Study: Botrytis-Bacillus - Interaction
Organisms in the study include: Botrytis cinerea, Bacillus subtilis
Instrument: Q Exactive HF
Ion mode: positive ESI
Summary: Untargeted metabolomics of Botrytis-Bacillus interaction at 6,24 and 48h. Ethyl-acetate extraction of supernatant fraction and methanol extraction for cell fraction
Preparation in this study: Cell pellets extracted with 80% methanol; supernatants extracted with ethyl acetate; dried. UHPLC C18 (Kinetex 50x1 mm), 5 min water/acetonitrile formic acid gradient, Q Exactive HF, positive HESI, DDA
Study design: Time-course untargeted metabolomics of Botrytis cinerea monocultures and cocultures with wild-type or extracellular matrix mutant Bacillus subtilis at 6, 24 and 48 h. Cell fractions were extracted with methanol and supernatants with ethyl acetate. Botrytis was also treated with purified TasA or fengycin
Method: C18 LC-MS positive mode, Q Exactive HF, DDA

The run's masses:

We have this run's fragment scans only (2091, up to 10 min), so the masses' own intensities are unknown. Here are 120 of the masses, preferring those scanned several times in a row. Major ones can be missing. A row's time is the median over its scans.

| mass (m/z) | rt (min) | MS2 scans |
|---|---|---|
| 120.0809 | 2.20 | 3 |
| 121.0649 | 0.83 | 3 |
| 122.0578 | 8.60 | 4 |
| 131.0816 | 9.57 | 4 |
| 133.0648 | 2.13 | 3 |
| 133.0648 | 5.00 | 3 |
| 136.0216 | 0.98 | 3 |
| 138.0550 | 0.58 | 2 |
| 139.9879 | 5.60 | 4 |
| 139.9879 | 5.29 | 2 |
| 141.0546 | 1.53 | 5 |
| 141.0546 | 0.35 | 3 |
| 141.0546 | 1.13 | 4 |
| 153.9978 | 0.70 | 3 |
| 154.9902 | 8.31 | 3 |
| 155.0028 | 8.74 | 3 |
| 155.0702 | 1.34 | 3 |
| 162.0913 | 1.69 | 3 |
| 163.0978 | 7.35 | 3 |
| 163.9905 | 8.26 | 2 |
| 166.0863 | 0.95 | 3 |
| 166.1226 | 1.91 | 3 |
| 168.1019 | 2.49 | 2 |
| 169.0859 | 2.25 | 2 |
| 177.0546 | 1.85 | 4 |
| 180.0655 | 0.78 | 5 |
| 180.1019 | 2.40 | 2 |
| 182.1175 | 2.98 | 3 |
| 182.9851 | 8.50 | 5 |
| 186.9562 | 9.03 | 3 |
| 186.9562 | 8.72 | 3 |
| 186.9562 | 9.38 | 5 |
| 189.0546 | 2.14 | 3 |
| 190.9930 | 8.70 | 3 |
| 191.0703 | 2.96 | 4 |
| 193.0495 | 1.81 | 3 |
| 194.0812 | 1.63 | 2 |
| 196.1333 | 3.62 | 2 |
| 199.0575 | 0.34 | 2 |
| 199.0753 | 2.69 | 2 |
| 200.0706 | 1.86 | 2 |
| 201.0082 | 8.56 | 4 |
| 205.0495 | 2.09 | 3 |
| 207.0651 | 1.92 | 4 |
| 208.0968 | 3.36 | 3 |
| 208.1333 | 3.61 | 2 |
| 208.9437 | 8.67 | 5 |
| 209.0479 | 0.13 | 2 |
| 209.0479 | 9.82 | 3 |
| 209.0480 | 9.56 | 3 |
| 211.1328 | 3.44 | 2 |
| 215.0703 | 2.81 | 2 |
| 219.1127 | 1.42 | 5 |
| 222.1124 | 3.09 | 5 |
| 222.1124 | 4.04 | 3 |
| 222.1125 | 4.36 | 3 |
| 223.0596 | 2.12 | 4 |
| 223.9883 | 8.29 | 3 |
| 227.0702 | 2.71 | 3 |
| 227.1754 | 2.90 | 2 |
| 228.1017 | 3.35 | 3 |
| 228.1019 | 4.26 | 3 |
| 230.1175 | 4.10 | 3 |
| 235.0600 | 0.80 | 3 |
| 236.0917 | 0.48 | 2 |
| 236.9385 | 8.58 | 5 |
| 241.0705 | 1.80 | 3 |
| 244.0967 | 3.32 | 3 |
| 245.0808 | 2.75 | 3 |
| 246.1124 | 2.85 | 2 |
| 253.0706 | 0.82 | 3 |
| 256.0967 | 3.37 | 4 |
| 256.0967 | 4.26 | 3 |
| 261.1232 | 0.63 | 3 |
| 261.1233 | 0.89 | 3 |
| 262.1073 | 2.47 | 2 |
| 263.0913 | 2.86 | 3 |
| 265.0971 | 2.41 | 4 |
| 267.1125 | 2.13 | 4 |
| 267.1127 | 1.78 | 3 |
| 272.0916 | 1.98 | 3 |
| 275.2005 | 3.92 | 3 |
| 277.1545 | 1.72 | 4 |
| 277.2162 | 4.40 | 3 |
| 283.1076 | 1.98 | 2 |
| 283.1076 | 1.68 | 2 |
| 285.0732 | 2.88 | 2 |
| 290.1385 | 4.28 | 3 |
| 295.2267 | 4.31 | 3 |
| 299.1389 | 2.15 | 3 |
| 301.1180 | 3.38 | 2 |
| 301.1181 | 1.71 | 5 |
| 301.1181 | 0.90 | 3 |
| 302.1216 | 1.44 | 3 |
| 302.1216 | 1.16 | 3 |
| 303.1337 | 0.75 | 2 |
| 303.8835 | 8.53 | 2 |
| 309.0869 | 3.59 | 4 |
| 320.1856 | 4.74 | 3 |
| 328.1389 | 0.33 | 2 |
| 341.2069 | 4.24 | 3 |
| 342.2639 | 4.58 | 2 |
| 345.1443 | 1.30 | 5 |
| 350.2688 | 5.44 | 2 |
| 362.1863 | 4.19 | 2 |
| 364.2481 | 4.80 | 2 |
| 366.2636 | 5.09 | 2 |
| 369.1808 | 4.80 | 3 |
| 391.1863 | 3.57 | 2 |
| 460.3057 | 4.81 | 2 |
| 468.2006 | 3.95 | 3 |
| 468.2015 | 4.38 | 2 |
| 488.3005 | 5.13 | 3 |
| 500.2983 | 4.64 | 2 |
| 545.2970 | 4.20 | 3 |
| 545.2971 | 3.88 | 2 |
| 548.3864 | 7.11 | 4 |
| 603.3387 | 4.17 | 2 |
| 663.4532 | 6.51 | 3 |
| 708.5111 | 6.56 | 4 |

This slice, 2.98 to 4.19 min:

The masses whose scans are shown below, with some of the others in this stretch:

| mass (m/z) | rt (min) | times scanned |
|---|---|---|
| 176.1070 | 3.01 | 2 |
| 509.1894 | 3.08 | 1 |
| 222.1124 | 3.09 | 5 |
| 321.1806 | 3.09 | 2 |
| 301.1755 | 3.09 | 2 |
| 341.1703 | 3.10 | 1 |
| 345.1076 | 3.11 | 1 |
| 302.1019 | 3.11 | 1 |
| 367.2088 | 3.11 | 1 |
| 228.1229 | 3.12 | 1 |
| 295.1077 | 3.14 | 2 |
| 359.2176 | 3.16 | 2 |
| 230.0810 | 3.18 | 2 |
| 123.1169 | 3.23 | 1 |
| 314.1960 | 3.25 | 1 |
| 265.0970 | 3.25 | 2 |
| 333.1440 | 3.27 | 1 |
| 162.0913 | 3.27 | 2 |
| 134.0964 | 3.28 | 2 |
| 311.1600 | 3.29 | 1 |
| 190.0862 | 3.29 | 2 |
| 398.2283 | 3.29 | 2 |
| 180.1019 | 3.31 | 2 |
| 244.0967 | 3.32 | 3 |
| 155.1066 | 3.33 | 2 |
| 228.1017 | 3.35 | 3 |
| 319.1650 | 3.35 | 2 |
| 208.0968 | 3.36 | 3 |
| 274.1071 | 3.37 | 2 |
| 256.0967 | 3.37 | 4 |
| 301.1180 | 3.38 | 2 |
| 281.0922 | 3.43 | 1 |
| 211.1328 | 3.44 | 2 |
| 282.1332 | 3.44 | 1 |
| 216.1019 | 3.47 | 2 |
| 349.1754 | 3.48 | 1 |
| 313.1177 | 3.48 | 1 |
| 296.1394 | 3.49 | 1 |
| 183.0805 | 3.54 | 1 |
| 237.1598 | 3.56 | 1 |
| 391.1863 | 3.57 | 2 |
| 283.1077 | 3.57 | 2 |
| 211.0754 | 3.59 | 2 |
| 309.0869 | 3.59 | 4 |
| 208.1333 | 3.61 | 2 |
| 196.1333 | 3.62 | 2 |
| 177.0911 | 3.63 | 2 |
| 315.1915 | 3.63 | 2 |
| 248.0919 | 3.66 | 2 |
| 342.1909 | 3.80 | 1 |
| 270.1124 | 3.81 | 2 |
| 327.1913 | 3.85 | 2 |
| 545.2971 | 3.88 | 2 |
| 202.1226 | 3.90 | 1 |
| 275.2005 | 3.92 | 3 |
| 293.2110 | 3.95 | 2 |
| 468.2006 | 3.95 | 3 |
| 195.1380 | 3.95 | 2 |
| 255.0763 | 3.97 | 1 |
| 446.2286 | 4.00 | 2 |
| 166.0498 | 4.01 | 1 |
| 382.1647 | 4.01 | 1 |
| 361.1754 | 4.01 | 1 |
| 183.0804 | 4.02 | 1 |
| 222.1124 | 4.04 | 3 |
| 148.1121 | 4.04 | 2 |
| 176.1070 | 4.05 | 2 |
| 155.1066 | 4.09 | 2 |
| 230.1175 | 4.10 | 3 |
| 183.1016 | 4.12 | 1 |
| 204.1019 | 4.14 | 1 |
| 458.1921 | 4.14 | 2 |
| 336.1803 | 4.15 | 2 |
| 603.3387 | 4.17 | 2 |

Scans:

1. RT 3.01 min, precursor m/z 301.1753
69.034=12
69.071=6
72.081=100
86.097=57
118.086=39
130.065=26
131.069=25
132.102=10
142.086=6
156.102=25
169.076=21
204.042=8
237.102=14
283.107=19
Likely formula C14H24N2O5 ([M+H]+, ion C14H25N2O5+). Likely class: Carboxylic acids and derivatives.
Annotated peaks: 169.076 C11H9N2+ | 156.102 C8H14NO2+ | 142.086 C7H12NO2+ | 132.102 C6H14NO2+ | 130.065 C9H8N+ | 118.086 C5H12NO2+ | 86.097 C5H12N+ | 72.081 C4H10N+ | 69.071 C5H9+ | 69.034 C4H5O+

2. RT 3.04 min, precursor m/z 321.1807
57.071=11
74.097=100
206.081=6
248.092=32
Likely formula C17H24N2O4 ([M+H]+, ion C17H25N2O4+).
Annotated peaks: 248.092 C13H14NO4+ (loss of C4H11N) | 206.081 C11H12NO3+ | 74.097 C4H12N+ | 57.071 C4H9+

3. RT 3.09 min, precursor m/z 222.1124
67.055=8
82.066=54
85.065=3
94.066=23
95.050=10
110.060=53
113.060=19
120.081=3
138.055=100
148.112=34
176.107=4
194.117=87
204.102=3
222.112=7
Likely formula C12H15NO3 ([M+H]+, ion C12H16NO3+).
Candidates for C12H15NO3 [M+H]+, with the chance of each: CCC(C)C1C(=O)OCc2ccc(C=O)n21 (0.31) | Cc1ccc(C=O)n1C1C(=O)OC(C)C1C (in silico) (0.03) | not listed (0.66)
Annotated peaks: 222.112 C12H16NO3+ (precursor) | 194.117 C11H16NO2+ (loss of CO) | 176.107 C11H14NO+ (loss of CH2O2) | 148.112 C10H14N+ (loss of C2H2O3) | 138.055 C7H8NO2+ (loss of C5H8O) | 113.060 C6H9O2+ | 110.060 C6H8NO+ | 95.050 C6H7O+ | 94.066 C6H8N+ | 82.066 C5H8N+ | 67.055 C5H7+

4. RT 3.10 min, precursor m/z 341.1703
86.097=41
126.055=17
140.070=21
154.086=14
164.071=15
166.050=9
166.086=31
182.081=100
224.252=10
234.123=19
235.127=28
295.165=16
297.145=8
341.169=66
Ion formula C16H25N2O6+; adduct and structure open. Likely class: Carboxylic acids and derivatives.
Annotated peaks: 341.169 C16H25N2O6+ (precursor) | 297.145 C14H21N2O5+ (loss of C2H4O) | 295.165 C15H23N2O4+ (loss of CH2O2) | 182.081 C9H12NO3+ | 166.086 C9H12NO2+ | 166.050 C8H8NO3+ | 164.071 C9H10NO2+ | 154.086 C8H12NO2+ | 140.070 C7H10NO2+ | 126.055 C6H8NO2+ | 86.097 C5H12N+

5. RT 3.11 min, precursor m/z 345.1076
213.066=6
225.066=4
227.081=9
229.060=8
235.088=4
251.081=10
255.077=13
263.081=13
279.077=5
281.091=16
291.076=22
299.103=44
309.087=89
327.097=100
Likely formula C17H16N2O6 ([M+H]+, ion C17H17N2O6+).
Candidates for C17H16N2O6 [M+H]+, with the chance of each: O=C(O)c1cc2c([nH]c3ccccc32)c(C(=O)CC(O)C(O)CO)n1 (in silico) (0.11) | O=Cc1cc2c([nH]c3ccccc32)c(C(=O)C(O)C(O)C(O)CO)n1 (in silico) (0.03) | not listed (0.86)
Annotated peaks: 327.097 C17H15N2O5+ (loss of H2O) | 309.087 C17H13N2O4+ (loss of 2 H2O) | 299.103 C16H15N2O4+ (loss of CH2O2) | 281.091 C13H15NO6+• | 279.077 C16H11N2O3+ | 255.077 C14H11N2O3+ (loss of C3H6O3) | 251.081 C15H11N2O2+ (loss of C2H6O4) | 235.088 C15H11N2O+ | 227.081 C13H11N2O2+ | 225.066 C13H9N2O2+ | 213.066 C12H9N2O2+

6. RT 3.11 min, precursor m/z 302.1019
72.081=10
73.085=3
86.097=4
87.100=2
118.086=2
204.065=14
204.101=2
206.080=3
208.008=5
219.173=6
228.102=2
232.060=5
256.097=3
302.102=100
Tentative composition C16H16NO5+. This ion alone may not settle the call.
Annotated peaks: 302.102 C16H16NO5+ (precursor) | 256.097 C15H14NO3+ (loss of CH2O2) | 232.060 C12H10NO4+ (loss of C4H6O) | 228.102 C14H14NO2+ (loss of C2H2O3) | 204.065 C11H10NO3+ (loss of C5H6O2) | 72.081 C4H10N+

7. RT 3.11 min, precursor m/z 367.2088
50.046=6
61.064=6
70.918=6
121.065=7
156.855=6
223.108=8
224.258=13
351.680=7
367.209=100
Tentative composition C18H32NaO6+. A better scan would help confirm this.

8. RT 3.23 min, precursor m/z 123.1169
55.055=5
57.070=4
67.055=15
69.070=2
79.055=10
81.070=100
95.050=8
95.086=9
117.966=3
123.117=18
Ion formula C9H15+; adduct and structure open.
Annotated peaks: 123.117 C9H15+ (precursor) | 95.086 C7H11+ (loss of C2H4) | 81.070 C6H9+ (loss of C3H6) | 79.055 C6H7+ (loss of C3H8) | 67.055 C5H7+ (loss of C4H8) | 55.055 C4H7+ (loss of C5H8)

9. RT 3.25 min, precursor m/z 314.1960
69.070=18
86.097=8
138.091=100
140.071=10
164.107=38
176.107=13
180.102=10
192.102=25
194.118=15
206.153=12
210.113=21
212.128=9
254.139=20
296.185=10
Likely formula C16H27NO5 ([M+H]+, ion C16H28NO5+).
Annotated peaks: 254.139 C13H20NO4+ (loss of C3H8O) | 212.128 C11H18NO3+ | 210.113 C11H16NO3+ | 194.118 C11H16NO2+ | 180.102 C10H14NO2+ | 164.107 C10H14NO+ | 140.071 C7H10NO2+ | 138.091 C8H12NO+ | 86.097 C5H12N+ | 69.070 C5H9+

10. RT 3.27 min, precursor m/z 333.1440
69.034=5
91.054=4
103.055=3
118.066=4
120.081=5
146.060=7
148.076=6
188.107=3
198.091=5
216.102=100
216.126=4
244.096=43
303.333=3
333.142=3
Ion formula C17H21N2O5+; adduct and structure open. Likely class: Carboxylic acids and derivatives.
Annotated peaks: 333.142 C17H21N2O5+ (precursor) | 244.096 C14H14NO3+ (loss of C3H7NO2) | 216.102 C13H14NO2+ | 198.091 C13H12NO+ | 148.076 C9H10NO+ | 146.060 C9H8NO+ | 120.081 C8H10N+ | 69.034 C4H5O+

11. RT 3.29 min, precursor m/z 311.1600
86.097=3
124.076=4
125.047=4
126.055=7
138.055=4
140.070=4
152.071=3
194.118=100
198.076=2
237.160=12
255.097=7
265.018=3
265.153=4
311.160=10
Likely formula C15H22N2O5 ([M+H]+, ion C15H23N2O5+). Likely class: Carboxylic acids and derivatives.
Annotated peaks: 311.160 C15H23N2O5+ (precursor) | 255.097 C11H15N2O5+ (loss of C4H8) | 237.160 C13H21N2O2+ (loss of C2H2O3) | 194.118 C11H16NO2+ | 140.070 C7H10NO2+ | 138.055 C7H8NO2+ | 126.055 C6H8NO2+ | 124.076 C7H10NO+

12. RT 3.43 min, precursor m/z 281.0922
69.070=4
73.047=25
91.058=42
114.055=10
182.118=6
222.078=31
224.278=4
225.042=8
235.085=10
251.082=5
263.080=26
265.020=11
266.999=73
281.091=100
Likely metal adduct ion.

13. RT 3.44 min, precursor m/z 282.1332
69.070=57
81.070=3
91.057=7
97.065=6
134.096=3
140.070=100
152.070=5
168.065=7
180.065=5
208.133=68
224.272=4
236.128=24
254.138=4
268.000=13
Likely formula C14H19NO5 ([M+H]+, ion C14H20NO5+). Likely class: Carboxylic acids and derivatives.
Candidates for C14H19NO5 [M+H]+, with the chance of each: CCC(C)C(C(=O)O)N1C(=O)C2C3CCC(O3)C2C1=O (0.18) | CC(C)CC(C(=O)O)N1C(=O)C2C3CCC(O3)C2C1=O (0.06) | not listed (0.76)
Annotated peaks: 236.128 C13H18NO3+ (loss of CH2O2) | 208.133 C12H18NO2+ (loss of C2H2O3) | 180.065 C9H10NO3+ | 168.065 C8H10NO3+ | 140.070 C7H10NO2+ | 97.065 C6H9O+ | 69.070 C5H9+

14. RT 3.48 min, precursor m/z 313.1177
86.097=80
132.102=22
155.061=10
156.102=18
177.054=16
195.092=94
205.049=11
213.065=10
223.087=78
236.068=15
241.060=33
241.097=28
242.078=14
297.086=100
Likely formula C17H16N2O4 ([M+H]+, ion C17H17N2O4+). A better scan would help confirm this.
Annotated peaks: 241.097 C14H13N2O2+ (loss of C3H4O2) | 241.060 C13H9N2O3+ (loss of C4H8O) | 223.087 C14H11N2O+ (loss of C3H6O3) | 205.049 C11H9O4+ | 195.092 C13H11N2+ | 177.054 C10H9O3+ | 155.061 C10H7N2+

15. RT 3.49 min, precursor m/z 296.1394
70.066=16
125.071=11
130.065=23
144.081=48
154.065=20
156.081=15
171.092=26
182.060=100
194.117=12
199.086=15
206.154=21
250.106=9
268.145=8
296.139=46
Likely formula C17H17N3O2 ([M+H]+, ion C17H18N3O2+).
Candidates for C17H17N3O2 [M+H]+, with the chance of each: O=C1C2Cc3c([nH]c4ccccc34)CN2C(=O)C2CCCN12 (0.48) | Cc1[nH]c2ccccc2c1C=C1NC(=O)C2CCCN2C1=O (0.05) | O=C1C2Cc3c([nH]c4ccccc34)CN2C(=O)CN1C1CC1 (0.04) | not listed (0.43)
Annotated peaks: 296.139 C17H18N3O2+ (precursor) | 268.145 C16H18N3O+ (loss of CO) | 199.086 C12H11N2O+ (loss of C5H7NO) | 182.060 C12H8NO+ | 171.092 C11H11N2+ | 156.081 C11H10N+ | 154.065 C11H8N+ | 144.081 C10H10N+ | 130.065 C9H8N+ | 125.071 C6H9N2O+ | 70.066 C4H8N+

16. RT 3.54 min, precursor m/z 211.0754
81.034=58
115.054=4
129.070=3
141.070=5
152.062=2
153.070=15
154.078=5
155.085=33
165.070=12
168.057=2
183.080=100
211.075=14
Ion formula C14H11O2+; adduct and structure open.
Annotated peaks: 211.075 C14H11O2+ (precursor) | 183.080 C13H11O+ (loss of CO) | 165.070 C13H9+ (loss of CH2O2) | 155.085 C12H11+ (loss of C2O2) | 153.070 C12H9+ (loss of C2H2O2) | 141.070 C11H9+ (loss of C3H2O2) | 81.034 C5H5O+

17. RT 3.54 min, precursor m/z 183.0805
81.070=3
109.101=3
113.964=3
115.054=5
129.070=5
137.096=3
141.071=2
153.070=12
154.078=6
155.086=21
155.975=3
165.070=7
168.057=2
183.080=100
Ion formula C13H11O+; adduct and structure open.
Annotated peaks: 183.080 C13H11O+ (precursor) | 168.057 C12H8O+• | 165.070 C13H9+ (loss of H2O) | 155.086 C12H11+ (loss of CO) | 154.078 C12H10+• | 153.070 C12H9+ (loss of CH2O) | 141.071 C11H9+ (loss of C2H2O) | 129.070 C10H9+ (loss of C3H2O) | 115.054 C9H7+ (loss of C4H4O)

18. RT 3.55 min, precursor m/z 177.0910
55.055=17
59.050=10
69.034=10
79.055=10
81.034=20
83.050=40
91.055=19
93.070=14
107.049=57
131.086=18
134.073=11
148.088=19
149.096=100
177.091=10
Ion formula C11H13O2+; adduct and structure open.
Annotated peaks: 177.091 C11H13O2+ (precursor) | 149.096 C10H13O+ (loss of CO) | 148.088 C10H12O+• | 134.073 C9H10O+• | 131.086 C10H11+ (loss of CH2O2) | 107.049 C7H7O+ (loss of C4H6O) | 93.070 C7H9+ (loss of C4H4O2) | 91.055 C7H7+ (loss of C4H6O2) | 83.050 C5H7O+ (loss of C6H6O) | 81.034 C5H5O+ (loss of C6H8O) | 79.055 C6H7+ (loss of C5H6O2) | 69.034 C4H5O+ | 59.050 C3H7O+ | 55.055 C4H7+

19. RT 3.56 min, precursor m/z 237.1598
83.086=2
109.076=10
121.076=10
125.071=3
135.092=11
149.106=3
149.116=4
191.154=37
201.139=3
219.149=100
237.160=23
Likely formula C13H20N2O2 ([M+H]+, ion C13H21N2O2+).
Annotated peaks: 237.160 C13H21N2O2+ (precursor) | 219.149 C13H19N2O+ (loss of H2O) | 191.154 C12H19N2+ (loss of CH2O2) | 135.092 C8H11N2+ | 121.076 C7H9N2+ | 109.076 C6H9N2+

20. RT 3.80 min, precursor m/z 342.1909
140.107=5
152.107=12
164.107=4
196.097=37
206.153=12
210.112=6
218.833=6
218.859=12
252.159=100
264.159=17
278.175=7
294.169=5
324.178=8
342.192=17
Likely formula C17H27NO6 ([M+H]+, ion C17H28NO6+).
Annotated peaks: 342.192 C17H28NO6+ (precursor) | 278.175 C16H24NO3+ (loss of CH2O2 + H2O) | 264.159 C15H22NO3+ (loss of C2H6O3) | 252.159 C14H22NO3+ (loss of C3H6O3) | 210.112 C11H16NO3+ | 206.153 C13H20NO+ | 196.097 C10H14NO3+ | 164.107 C10H14NO+ | 152.107 C9H14NO+ | 140.107 C8H14NO+

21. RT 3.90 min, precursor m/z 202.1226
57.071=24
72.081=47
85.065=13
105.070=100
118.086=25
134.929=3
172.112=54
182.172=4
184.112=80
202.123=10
Ion formula C13H16NO+; adduct and structure open.
Candidates for C13H15NO [M+H]+, with the chance of each: [1-(2-phenylethyl)pyrrol-3-yl]methanol, OCc1ccn(CCc2ccccc2)c1 (0.12) | [1-(2-phenylethyl)pyrrol-2-yl]methanol, OCc1cccn1CCc1ccccc1 (in silico) (0.03) | not listed (0.85)
Annotated peaks: 202.123 C13H16NO+ (precursor) | 184.112 C13H14N+ (loss of H2O) | 172.112 C12H14N+ (loss of CH2O) | 105.070 C8H9+ (loss of C5H7NO) | 85.065 C5H9O+ | 72.081 C4H10N+ | 57.071 C4H9+

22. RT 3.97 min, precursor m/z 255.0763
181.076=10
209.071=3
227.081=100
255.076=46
Likely formula C14H10N2O3 ([M+H]+, ion C14H11N2O3+).
Candidates for C14H10N2O3 [M+H]+, with the chance of each: 9H-Pyrido(3,4-b)indole-3-carboxylic acid, 1-acetyl-, CC(=O)c1nc(C(=O)O)cc2c1[nH]c1ccccc12 (0.15) | O=C(O)c1cc2c([nH]c3ccccc32)c(C=CO)n1 (in silico) (0.05) | 5-methyl-4-oxo-1H-1,10-phenanthroline-2-carboxylic acid, Cc1cc2cccnc2c2[nH]c(C(=O)O)cc(=O)c12 (0.03) | not listed (0.77)
Annotated peaks: 255.076 C14H11N2O3+ (precursor) | 227.081 C13H11N2O2+ (loss of CO) | 181.076 C12H9N2+ (loss of C2H2O3)

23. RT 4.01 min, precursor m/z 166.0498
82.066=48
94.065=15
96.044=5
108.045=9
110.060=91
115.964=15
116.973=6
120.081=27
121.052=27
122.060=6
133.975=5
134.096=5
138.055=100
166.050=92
Ion formula C8H8NO3+; adduct and structure open.
Annotated peaks: 166.050 C8H8NO3+ (precursor) | 138.055 C7H8NO2+ (loss of CO) | 122.060 C7H8NO+ (loss of CO2) | 121.052 C7H7NO+• | 110.060 C6H8NO+ (loss of C2O2) | 108.045 C6H6NO+ (loss of C2H2O2) | 96.044 C5H6NO+ (loss of C3H2O2) | 94.065 C6H8N+ (loss of C2O3) | 82.066 C5H8N+ (loss of C3O3)

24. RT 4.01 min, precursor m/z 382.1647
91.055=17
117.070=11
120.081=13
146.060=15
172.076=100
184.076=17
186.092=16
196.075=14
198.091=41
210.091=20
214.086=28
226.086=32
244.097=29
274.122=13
Ion formula C22H24NO5+; adduct and structure open.
Annotated peaks: 244.097 C14H14NO3+ | 226.086 C14H12NO2+ | 214.086 C13H12NO2+ | 210.091 C14H12NO+ | 198.091 C13H12NO+ | 196.075 C13H10NO+ | 186.092 C12H12NO+ | 184.076 C12H10NO+ | 172.076 C11H10NO+ | 146.060 C9H8NO+ | 120.081 C8H10N+ | 117.070 C9H9+ | 91.055 C7H7+

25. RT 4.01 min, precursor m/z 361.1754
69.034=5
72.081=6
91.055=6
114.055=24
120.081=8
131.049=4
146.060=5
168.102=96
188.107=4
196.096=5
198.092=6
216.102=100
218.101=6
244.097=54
Formula C19H24N2O5 ([M+H]+), rings plus double bonds: 9. No structure assigned.
Annotated peaks: 244.097 C14H14NO3+ | 216.102 C13H14NO2+ | 198.092 C13H12NO+ | 196.096 C10H14NO3+ | 188.107 C12H14NO+ | 168.102 C9H14NO2+ | 146.060 C9H8NO+ | 131.049 C9H7O+ | 120.081 C8H10N+ | 114.055 C5H8NO2+ | 91.055 C7H7+ | 72.081 C4H10N+ | 69.034 C4H5O+

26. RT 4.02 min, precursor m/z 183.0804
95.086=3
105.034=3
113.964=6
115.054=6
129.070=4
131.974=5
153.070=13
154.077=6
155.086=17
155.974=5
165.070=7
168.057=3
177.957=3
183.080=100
Ion formula C13H11O+; adduct and structure open.
Annotated peaks: 183.080 C13H11O+ (precursor) | 168.057 C12H8O+• | 165.070 C13H9+ (loss of H2O) | 155.086 C12H11+ (loss of CO) | 154.077 C12H10+• | 153.070 C12H9+ (loss of CH2O) | 129.070 C10H9+ (loss of C3H2O) | 115.054 C9H7+ (loss of C4H4O) | 105.034 C7H5O+ (loss of C6H6)

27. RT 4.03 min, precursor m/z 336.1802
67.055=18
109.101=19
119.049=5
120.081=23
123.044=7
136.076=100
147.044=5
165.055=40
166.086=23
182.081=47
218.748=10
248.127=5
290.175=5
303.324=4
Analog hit: Tyr-C9:0 | CCCCCCCCC(=O)NC(Cc1ccc(O)cc1)C(=O)O | [M+H]+ | delta +13.9793 | +O -H2. (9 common, 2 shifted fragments) Formula C18H25NO5, [M+H]+. The link is tentative.
Annotated peaks: 290.175 C17H24NO3+ (loss of CH2O2) | 182.081 C9H12NO3+ | 165.055 C9H9O3+ | 147.044 C9H7O2+ | 136.076 C8H10NO+ | 123.044 C7H7O2+ | 120.081 C8H10N+ | 119.049 C8H7O+ | 67.055 C5H7+

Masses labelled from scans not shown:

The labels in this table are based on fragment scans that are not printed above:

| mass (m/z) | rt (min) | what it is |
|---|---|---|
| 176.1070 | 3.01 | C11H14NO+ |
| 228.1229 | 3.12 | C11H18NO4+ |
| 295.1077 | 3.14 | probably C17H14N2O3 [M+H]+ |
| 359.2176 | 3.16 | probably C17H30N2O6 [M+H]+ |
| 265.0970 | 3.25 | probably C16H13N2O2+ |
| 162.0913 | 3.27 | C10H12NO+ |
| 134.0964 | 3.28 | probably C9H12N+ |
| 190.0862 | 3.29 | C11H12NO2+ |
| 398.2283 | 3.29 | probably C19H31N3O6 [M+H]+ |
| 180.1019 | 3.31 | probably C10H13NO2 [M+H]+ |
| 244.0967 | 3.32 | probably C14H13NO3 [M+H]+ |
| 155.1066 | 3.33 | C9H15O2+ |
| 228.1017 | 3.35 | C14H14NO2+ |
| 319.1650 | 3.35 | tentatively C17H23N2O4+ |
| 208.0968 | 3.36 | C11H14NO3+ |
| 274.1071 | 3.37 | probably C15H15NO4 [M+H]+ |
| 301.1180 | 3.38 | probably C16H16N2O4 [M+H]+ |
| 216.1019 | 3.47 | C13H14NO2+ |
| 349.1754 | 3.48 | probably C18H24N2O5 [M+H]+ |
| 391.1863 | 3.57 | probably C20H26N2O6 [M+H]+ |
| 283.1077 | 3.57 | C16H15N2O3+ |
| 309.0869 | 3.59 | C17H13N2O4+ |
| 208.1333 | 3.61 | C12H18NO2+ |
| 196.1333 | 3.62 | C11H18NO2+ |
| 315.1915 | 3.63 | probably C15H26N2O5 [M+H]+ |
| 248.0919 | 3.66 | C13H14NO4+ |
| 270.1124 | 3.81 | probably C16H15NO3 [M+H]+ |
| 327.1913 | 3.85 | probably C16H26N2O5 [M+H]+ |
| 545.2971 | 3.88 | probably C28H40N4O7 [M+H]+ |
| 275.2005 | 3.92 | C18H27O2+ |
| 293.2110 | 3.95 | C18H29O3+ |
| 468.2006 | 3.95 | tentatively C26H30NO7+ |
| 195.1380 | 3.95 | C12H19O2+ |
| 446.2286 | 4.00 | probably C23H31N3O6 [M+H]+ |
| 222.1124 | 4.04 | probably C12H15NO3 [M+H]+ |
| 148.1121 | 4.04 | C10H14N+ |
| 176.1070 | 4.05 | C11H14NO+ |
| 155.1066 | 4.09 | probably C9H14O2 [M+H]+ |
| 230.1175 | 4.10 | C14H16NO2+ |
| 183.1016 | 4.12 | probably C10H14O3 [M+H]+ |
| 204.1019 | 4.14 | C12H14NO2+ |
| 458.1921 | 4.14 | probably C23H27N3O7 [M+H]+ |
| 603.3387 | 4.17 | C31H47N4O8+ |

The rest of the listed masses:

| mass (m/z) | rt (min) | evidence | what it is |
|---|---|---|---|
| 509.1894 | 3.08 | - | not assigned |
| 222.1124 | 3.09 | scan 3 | probably C12H15NO3 [M+H]+ |
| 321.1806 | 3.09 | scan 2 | probably C17H24N2O4 [M+H]+ |
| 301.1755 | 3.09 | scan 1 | probably C14H24N2O5 [M+H]+ |
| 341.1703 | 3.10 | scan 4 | C16H25N2O6+ |
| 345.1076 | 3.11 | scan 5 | probably C17H16N2O6 [M+H]+ |
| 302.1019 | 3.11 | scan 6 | tentatively C16H16NO5+ |
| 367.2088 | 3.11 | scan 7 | tentatively C18H32NaO6+ |
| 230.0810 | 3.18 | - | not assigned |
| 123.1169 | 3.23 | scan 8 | C9H15+ |
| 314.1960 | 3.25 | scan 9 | probably C16H27NO5 [M+H]+ |
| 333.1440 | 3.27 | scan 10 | C17H21N2O5+ |
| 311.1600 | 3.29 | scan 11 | probably C15H22N2O5 [M+H]+ |
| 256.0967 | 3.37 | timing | probably [M+H-H2O]+ of the molecule that gives 274.1071 (C15H15NO4) |
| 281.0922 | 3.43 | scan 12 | probably a metal adduct ion |
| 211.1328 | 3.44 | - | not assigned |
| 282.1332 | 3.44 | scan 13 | probably C14H19NO5 [M+H]+ |
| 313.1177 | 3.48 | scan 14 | probably C17H16N2O4 [M+H]+ |
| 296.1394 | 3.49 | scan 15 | probably C17H17N3O2 [M+H]+ |
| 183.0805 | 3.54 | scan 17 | C13H11O+ |
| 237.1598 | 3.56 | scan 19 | probably C13H20N2O2 [M+H]+ |
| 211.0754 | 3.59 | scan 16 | C14H11O2+ |
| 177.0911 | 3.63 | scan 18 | C11H13O2+ |
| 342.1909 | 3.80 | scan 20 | probably C17H27NO6 [M+H]+ |
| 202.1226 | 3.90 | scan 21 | C13H16NO+ |
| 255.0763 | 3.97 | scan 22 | probably C14H10N2O3 [M+H]+ |
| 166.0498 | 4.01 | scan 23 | C8H8NO3+ |
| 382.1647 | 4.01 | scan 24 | C22H24NO5+ |
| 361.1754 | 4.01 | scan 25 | probably C19H24N2O5 [M+H]+ |
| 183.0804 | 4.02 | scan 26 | C13H11O+ |
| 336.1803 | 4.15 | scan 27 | probably C18H25NO5 [M+H]+ |

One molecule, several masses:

- At 3.37 min, 2 masses probably come from one molecule, C15H15NO4: 274.1071 [M+H]+ and 256.0967 [M+H-H2O]+.